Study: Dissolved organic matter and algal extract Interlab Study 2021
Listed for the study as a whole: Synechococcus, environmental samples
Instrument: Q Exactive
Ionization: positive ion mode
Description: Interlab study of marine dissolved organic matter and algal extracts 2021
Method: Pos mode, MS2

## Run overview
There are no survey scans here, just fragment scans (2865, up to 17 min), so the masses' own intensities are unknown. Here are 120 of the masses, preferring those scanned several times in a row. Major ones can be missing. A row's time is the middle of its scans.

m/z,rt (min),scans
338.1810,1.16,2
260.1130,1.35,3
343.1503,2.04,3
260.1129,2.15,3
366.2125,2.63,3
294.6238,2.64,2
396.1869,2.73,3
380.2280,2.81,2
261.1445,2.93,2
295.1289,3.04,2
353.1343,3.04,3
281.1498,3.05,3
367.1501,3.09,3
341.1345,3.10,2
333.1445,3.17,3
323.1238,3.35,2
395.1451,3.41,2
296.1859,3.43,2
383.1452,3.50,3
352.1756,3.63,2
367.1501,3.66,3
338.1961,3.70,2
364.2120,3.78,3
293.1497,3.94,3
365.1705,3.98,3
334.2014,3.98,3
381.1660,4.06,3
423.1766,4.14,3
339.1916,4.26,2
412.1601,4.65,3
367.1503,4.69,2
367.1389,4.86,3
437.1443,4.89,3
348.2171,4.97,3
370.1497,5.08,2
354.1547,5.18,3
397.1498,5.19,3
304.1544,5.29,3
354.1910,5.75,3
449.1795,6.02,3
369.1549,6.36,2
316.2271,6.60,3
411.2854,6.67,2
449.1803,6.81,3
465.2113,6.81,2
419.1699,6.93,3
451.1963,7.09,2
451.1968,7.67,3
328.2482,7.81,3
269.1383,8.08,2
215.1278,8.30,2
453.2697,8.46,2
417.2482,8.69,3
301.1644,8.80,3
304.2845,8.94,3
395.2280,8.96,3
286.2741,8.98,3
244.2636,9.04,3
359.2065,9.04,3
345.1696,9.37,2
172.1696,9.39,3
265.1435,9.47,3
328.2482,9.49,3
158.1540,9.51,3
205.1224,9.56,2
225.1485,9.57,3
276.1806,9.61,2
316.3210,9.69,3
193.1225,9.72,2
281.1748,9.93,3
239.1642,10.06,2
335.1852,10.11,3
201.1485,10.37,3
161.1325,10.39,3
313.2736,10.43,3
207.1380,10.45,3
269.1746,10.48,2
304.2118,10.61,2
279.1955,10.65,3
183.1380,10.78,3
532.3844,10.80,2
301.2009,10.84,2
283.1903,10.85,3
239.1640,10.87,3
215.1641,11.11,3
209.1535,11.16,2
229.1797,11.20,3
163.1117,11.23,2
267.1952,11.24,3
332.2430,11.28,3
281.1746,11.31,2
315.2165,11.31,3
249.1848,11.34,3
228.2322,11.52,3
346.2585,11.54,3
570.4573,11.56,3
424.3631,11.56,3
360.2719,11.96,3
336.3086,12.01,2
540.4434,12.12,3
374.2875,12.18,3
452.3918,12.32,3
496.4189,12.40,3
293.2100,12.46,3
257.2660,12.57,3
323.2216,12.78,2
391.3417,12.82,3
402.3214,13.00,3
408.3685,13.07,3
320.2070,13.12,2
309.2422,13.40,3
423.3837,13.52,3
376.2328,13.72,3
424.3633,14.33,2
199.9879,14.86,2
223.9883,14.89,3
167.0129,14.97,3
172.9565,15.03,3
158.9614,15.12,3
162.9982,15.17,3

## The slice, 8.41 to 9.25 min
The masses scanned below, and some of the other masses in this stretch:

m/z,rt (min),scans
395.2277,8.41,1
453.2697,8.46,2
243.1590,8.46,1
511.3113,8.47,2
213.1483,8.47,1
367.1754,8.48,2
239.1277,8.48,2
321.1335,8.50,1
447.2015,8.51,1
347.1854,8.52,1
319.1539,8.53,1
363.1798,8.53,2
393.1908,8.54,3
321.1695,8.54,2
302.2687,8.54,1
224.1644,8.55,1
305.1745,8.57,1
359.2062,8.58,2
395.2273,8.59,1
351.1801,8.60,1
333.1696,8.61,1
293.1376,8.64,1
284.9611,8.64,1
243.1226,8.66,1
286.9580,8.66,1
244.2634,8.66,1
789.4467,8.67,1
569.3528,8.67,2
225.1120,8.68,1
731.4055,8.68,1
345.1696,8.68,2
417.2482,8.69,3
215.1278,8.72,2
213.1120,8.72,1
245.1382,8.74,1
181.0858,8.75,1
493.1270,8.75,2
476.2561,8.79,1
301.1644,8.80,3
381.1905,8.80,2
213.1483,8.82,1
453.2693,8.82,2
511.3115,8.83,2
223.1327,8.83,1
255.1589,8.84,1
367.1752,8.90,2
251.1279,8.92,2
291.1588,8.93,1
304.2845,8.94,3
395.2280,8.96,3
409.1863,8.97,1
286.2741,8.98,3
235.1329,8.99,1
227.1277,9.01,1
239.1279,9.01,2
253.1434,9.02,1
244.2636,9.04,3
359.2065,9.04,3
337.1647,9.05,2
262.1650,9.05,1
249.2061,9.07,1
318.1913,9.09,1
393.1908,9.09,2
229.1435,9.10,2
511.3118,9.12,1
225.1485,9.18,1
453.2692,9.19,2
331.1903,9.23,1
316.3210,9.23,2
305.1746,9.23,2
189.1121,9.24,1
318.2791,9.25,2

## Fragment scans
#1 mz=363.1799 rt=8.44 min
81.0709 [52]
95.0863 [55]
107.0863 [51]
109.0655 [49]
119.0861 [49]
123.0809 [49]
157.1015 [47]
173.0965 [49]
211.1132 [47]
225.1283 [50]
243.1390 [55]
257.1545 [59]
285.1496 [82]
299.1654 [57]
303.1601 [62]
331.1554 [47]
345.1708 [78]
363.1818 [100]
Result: Mass differences fit H2O to 345.1708, CH4O to 331.1554, C2H4O2 to 303.1601, CH2O2 + H2O to 299.1654. Fragments: 303.1601 C18H23O4+, 285.1496 C18H21O3+, 257.1545 C17H21O2+. Likely formula C20H26O6 ([M+H]+, ion C20H27O6+).

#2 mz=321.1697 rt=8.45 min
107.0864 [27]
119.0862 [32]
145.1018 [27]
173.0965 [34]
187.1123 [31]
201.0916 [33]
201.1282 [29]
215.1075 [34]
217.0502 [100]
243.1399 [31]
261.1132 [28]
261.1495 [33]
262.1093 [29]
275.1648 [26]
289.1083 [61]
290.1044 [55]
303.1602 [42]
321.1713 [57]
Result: Mass differences fit H2O to 303.1602, C2H4O2 to 261.1495. Fragments: 303.1602 C18H23O4+, 173.0965 C12H13O+. Likely formula C18H24O5 ([M+H]+, ion C18H25O5+).

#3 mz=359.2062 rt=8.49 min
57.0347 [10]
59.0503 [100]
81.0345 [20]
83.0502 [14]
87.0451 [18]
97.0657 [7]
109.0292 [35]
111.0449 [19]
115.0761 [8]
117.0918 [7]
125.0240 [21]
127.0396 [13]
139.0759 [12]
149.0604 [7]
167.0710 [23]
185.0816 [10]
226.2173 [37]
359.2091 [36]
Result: Assigned product ions: 109.0292 C6H5O2+, 59.0503 C3H7O+. Likely formula C18H30O7 ([M+H]+, ion C18H31O7+).

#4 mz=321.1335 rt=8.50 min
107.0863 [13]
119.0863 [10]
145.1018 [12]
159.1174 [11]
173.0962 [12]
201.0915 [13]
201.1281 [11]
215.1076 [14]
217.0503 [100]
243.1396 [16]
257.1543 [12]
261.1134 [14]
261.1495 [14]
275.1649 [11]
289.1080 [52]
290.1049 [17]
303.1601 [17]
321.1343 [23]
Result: Fragment formulas: 289.1080 C16H17O5+, 243.1396 C16H19O2+, 217.0503 C12H9O4+, 215.1076 C14H15O2+. Likely formula C17H20O6 ([M+H]+, ion C17H21O6+).

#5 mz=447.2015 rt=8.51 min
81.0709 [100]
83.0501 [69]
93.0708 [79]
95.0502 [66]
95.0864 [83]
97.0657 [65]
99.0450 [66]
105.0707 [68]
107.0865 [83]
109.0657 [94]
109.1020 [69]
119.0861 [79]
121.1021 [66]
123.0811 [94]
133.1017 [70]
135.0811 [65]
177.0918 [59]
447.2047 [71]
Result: Assigned ions: 109.0657 C7H9O+, 107.0865 C8H11+, 95.0864 C7H11+, 81.0709 C6H9+. The ion is C24H31O8+.

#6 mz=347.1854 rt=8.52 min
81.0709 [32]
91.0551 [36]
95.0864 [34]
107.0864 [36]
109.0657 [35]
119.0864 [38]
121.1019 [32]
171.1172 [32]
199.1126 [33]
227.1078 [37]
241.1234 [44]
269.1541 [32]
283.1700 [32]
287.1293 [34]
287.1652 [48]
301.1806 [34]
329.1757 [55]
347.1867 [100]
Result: Mass differences fit C2H4O2 to 287.1652. Peaks explained: 287.1652 C18H23O3+, 241.1234 C16H17O2+, 227.1078 C15H15O2+, 119.0864 C9H11+, 107.0864 C8H11+, 91.0551 C7H7+. The ion is C20H27O5+.

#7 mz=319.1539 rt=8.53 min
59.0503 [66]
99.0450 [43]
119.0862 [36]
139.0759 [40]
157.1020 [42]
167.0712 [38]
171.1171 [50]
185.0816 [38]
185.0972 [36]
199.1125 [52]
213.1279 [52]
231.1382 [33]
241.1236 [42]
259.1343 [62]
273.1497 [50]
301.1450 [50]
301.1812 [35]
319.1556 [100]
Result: Fragment formulas: 259.1343 C16H19O3+, 59.0503 C3H7O+. The ion is C18H23O5+.

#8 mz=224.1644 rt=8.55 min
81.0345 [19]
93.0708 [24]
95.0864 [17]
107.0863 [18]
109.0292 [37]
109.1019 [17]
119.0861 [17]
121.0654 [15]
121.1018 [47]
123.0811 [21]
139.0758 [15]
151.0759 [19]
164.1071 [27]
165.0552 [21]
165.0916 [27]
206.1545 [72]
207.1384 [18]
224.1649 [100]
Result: Assigned product ions: 206.1545 C13H20NO+, 165.0916 C10H13O2+, 164.1071 C10H14NO+, 109.0292 C6H5O2+, 93.0708 C7H9+, 81.0345 C5H5O+. The ion is C13H22NO2+.

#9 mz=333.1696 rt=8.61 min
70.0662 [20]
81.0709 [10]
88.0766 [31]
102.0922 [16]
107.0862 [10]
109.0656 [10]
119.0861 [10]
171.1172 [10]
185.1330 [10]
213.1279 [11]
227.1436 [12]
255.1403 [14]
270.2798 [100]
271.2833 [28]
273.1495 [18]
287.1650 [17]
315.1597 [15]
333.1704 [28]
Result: Mass differences fit CH2O2 to 287.1650, C2H4O2 to 273.1495, C6H10O5 to 171.1172. Fragments with one fitting formula: 119.0861 C9H11+, 109.0656 C7H9O+, 102.0922 C5H12NO+, 88.0766 C4H10NO+, 81.0709 C6H9+.

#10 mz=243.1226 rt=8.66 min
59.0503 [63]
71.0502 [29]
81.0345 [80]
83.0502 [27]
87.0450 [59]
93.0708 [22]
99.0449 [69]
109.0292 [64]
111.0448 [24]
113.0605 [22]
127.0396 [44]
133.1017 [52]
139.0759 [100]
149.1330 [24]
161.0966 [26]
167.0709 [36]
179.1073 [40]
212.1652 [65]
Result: Fragment formulas: 139.0759 C8H11O2+, 81.0345 C5H5O+. The ion is C12H19O5+.
Possible structures for C12H18O5 [M+H]+ (probability):
  CC1(C)OC2CC3OC(C)(C)OC3C(=O)C2O1: 10%
  other: 90%

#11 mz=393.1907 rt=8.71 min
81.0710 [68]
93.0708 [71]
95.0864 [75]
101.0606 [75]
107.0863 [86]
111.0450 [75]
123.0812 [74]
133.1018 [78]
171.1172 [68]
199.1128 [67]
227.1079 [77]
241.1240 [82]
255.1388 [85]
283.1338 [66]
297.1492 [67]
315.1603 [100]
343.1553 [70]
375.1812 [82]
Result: Fragment formulas: 315.1603 C19H23O4+, 255.1388 C17H19O2+, 107.0863 C8H11+. The ion is C21H29O7+.

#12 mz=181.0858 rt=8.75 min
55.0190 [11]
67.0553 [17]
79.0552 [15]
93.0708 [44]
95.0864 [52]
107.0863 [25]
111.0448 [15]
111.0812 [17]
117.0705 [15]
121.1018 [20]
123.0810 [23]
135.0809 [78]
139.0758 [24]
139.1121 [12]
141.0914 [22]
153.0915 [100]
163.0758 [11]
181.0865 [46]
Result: The ion is C10H13O3+.

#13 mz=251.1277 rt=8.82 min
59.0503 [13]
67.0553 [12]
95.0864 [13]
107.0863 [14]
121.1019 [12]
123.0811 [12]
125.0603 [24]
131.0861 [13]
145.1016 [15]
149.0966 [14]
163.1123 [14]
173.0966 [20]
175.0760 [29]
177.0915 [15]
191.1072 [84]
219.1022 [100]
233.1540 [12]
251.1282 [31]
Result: Assigned product ions: 219.1022 C13H15O3+, 191.1072 C12H15O2+, 175.0760 C11H11O2+. The ion is C14H19O4+.

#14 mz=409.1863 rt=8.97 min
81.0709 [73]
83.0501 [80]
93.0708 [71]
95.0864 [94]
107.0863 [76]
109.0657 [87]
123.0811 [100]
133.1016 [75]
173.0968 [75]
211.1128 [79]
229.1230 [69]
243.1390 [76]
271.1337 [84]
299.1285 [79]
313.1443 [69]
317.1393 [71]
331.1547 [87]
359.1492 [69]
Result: Peaks explained: 271.1337 C17H19O3+, 109.0657 C7H9O+, 95.0864 C7H11+. Likely formula C21H28O8 ([M+H]+, ion C21H29O8+).

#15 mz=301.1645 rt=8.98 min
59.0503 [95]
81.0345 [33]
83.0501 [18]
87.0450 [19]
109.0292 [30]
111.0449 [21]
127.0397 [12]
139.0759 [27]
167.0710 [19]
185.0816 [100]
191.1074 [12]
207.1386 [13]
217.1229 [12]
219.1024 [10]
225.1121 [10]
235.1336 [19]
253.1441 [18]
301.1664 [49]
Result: Peaks explained: 185.0816 C9H13O4+, 109.0292 C6H5O2+, 81.0345 C5H5O+, 59.0503 C3H7O+. Likely formula C15H24O6 ([M+H]+, ion C15H25O6+).
Possible structures for C15H24O6 [M+H]+ (probability):
  CC1(C)OC2C3OC(C)(C)OC3C3OC(C)(C)OC3C2O1: 14%
  C=CCOCC1OC2OC(C)(C)OC2C2OC(C)(C)OC12: 4%
  other: 82%

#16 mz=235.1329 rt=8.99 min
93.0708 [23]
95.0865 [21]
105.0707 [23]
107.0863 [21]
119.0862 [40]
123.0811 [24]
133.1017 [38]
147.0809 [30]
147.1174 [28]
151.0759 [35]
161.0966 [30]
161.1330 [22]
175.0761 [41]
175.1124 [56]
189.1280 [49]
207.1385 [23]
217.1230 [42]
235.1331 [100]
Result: Peaks explained: 217.1230 C14H17O2+, 189.1280 C13H17O+, 175.1124 C12H15O+, 175.0761 C11H11O2+, 151.0759 C9H11O2+, 119.0862 C9H11+. The ion is C14H19O3+.

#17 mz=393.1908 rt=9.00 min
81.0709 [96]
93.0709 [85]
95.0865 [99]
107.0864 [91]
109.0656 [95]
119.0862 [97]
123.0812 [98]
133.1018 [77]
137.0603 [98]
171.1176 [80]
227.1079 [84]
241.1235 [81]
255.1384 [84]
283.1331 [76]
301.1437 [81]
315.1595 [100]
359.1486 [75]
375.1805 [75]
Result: Assigned ions: 137.0603 C8H9O2+, 119.0862 C9H11+, 109.0656 C7H9O+, 107.0864 C8H11+, 95.0865 C7H11+, 81.0709 C6H9+. Likely formula C21H28O7 ([M+H]+, ion C21H29O7+).

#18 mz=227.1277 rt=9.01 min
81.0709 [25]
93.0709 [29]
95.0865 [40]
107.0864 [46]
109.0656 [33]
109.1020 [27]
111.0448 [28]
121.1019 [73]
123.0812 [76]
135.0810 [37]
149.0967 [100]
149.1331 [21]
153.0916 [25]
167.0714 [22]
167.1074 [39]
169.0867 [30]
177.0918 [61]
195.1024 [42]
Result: Assigned ions: 195.1024 C11H15O3+, 177.0918 C11H13O2+, 167.1074 C10H15O2+, 149.0967 C10H13O+, 107.0864 C8H11+, 95.0865 C7H11+. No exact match. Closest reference: Methyl jasmonate, CCC=CCC1C(=O)CCC1CC(=O)OC ([M+H]+ 225.1485), shifted by +1.9793 (+O -CH2). Likely C12H18O4, observed as [M+H]+. The scaffold is a hypothesis.

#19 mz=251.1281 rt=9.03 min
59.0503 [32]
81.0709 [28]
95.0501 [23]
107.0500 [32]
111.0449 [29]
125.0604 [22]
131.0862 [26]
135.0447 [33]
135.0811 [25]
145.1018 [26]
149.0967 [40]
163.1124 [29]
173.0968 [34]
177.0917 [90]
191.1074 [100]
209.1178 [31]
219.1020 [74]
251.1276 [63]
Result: Mass differences fit C2H2O to 209.1178, C2H4O2 to 191.1074. Fragments with one fitting formula: 173.0968 C12H13O+, 163.1124 C11H15O+, 149.0967 C10H13O+, 111.0449 C6H7O2+, 107.0500 C7H7O+.

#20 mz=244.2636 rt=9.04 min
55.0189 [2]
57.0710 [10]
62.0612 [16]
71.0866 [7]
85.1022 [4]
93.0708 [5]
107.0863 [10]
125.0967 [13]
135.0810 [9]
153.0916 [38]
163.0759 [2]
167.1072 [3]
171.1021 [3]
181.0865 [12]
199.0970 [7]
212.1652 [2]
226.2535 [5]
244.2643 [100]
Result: Mass differences fit H2O to 226.2535. Fragments: 226.2535 C15H32N+, 85.1022 C6H13+, 71.0866 C5H11+, 62.0612 C2H8NO+, 57.0710 C4H9+. The ion is C15H34NO+.

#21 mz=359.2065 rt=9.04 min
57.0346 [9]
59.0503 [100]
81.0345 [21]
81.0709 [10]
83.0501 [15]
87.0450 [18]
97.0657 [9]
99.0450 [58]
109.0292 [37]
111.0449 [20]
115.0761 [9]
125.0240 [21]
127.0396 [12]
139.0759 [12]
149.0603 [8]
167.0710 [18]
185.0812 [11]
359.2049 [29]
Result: Fragment formulas: 109.0292 C6H5O2+, 99.0450 C5H7O2+, 59.0503 C3H7O+. Likely formula C18H30O7 ([M+H]+, ion C18H31O7+).

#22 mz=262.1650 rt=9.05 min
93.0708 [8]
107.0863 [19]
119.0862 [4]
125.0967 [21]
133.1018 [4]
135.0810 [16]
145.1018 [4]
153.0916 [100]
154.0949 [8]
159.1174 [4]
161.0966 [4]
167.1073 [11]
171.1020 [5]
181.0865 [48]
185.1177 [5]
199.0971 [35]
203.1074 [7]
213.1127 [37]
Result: Fragments: 213.1127 C11H17O4+, 199.0971 C10H15O4+, 181.0865 C10H13O3+, 153.0916 C9H13O2+. Likely formula C12H20O5 ([M+NH4]+, ion C12H24NO5+).
Possible structures for C12H20O5 [M+NH4]+ (probability):
  dimethyl 4-oxodecanedioate, COC(=O)CCCCCC(=O)CCC(=O)OC: 42%
  dimethyl 5-oxodecanedioate, COC(=O)CCCCC(=O)CCCC(=O)OC: 4%
  other: 54%

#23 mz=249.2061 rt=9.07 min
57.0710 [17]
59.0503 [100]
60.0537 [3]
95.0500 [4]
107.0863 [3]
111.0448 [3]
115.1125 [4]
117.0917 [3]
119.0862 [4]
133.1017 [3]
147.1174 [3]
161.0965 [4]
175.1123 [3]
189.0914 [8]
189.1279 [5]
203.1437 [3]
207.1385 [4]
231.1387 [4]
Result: Peaks explained: 59.0503 C3H7O+, 57.0710 C4H9+. Likely formula C13H28O4 ([M+H]+, ion C13H29O4+). Likely class: Organooxygen compounds.

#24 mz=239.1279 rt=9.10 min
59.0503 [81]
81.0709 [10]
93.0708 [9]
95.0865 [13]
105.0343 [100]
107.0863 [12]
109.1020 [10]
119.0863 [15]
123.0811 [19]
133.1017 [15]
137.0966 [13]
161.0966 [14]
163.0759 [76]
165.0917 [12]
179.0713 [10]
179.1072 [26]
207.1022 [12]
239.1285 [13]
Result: Mass differences fit CH4O to 207.1022, C2H4O2 to 179.1072, C5H8O4 to 107.0863. Fragment formulas: 179.1072 C11H15O2+, 163.0759 C10H11O2+, 105.0343 C7H5O+, 59.0503 C3H7O+. Likely formula C13H18O4 ([M+H]+, ion C13H19O4+). Likely class: Benzene and substituted derivatives.

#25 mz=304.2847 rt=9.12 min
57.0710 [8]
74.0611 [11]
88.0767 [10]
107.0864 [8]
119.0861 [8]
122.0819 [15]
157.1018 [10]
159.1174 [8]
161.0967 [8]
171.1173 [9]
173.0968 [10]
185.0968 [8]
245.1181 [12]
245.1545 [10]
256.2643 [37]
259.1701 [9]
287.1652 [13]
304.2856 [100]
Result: Peaks explained: 256.2643 C16H34NO+, 122.0819 C4H12NO3+. Best ion formula, uncertain: C17H38NO3+.

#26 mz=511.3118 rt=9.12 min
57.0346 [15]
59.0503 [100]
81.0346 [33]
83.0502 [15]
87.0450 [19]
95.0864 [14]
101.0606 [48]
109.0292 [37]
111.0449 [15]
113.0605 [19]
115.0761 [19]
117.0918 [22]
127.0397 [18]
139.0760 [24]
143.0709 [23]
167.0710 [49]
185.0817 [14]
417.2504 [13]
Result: Peaks explained: 167.0710 C9H11O3+, 101.0606 C5H9O2+, 59.0503 C3H7O+. Best ion formula, uncertain: C24H47O11+.

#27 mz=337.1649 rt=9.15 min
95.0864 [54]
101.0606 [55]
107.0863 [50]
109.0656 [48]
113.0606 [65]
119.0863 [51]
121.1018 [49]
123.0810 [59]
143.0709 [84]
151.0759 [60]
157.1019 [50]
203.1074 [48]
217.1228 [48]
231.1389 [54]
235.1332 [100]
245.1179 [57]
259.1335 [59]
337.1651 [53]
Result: Mass differences fit C6H12O6 to 157.1019. Fragment formulas: 245.1179 C15H17O3+, 151.0759 C9H11O2+, 143.0709 C7H11O3+, 113.0606 C6H9O2+. The ion is C18H25O6+.

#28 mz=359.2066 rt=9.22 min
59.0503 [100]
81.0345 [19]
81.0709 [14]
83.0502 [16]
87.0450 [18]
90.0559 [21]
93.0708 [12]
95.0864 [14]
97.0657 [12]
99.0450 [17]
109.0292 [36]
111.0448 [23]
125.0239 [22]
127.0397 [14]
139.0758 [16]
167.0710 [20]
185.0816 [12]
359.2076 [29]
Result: Fragments: 167.0710 C9H11O3+, 125.0239 C6H5O3+, 111.0448 C6H7O2+, 109.0292 C6H5O2+, 81.0345 C5H5O+, 59.0503 C3H7O+. Likely formula C18H30O7 ([M+H]+, ion C18H31O7+).

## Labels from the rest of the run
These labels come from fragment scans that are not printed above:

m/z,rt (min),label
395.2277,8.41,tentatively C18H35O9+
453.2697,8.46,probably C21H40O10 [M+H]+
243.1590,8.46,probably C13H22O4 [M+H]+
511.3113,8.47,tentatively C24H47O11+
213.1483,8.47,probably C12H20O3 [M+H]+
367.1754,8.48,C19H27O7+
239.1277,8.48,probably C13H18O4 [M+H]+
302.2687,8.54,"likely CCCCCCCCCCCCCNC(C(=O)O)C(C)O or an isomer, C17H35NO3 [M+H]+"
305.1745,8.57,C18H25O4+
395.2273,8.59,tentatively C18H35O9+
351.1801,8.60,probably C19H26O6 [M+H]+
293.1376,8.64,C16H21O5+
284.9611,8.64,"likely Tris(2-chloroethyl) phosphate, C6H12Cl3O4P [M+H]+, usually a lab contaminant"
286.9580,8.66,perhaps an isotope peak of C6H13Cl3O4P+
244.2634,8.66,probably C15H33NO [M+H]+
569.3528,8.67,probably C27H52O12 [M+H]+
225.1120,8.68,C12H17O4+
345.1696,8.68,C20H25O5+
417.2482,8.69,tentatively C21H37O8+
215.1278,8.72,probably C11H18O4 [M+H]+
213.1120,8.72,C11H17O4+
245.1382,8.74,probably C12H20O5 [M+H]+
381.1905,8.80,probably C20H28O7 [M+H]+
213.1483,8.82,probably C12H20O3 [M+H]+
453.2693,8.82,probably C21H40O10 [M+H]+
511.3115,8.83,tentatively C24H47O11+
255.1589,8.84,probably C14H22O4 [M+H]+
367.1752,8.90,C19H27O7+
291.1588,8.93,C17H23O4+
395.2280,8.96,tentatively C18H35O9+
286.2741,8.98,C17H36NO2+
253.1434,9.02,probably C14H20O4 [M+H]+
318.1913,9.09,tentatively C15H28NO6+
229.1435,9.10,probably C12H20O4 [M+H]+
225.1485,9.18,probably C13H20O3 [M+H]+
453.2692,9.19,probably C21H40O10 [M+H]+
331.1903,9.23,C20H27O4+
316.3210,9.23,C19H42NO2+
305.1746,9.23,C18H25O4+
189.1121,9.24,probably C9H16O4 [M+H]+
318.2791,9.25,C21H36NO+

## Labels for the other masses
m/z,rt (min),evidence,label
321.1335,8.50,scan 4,probably C17H20O6 [M+H]+
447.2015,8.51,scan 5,C24H31O8+
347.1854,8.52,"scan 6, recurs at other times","C20H27O5+ (perhaps background, or a peak's tail)"
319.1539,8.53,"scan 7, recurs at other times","C18H23O5+ (perhaps background, or a peak's tail)"
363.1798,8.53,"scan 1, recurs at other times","probably C20H26O6 [M+H]+ (perhaps background, or a peak's tail)"
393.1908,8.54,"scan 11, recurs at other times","C21H29O7+ (perhaps background, or a peak's tail)"
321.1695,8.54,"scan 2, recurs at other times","probably C18H24O5 [M+H]+ (perhaps background, or a peak's tail)"
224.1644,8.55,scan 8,C13H22NO2+
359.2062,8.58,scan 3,probably C18H30O7 [M+H]+
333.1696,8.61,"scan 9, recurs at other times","unlabelled (perhaps background, or a peak's tail)"
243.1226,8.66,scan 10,C12H19O5+
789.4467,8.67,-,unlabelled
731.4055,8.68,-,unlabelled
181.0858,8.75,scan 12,C10H13O3+
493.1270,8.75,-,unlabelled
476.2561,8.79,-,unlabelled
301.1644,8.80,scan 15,probably C15H24O6 [M+H]+
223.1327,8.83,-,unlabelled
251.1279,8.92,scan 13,C14H19O4+
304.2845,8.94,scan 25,tentatively C17H38NO3+
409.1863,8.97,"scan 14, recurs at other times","probably C21H28O8 [M+H]+ (perhaps background, or a peak's tail)"
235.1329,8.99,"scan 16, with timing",probably [M+H-H2O]+ of the molecule that gives 253.1434 (C14H20O4)
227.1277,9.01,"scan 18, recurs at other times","probably C12H18O4 [M+H]+ (perhaps background, or a peak's tail)"
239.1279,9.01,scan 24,probably C13H18O4 [M+H]+
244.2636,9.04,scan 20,probably C15H34NO+
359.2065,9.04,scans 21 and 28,probably C18H30O7 [M+H]+
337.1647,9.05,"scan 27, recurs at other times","C18H25O6+ (perhaps background, or a peak's tail)"
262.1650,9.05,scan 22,probably C12H20O5 [M+NH4]+
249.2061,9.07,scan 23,probably C13H28O4 [M+H]+
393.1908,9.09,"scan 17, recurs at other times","probably C21H28O7 [M+H]+ (perhaps background, or a peak's tail)"
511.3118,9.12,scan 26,tentatively C24H47O11+

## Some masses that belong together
- At 9.02 min, 2 masses probably come from one molecule, C14H20O4: 253.1434 [M+H]+ and 235.1329 [M+H-H2O]+.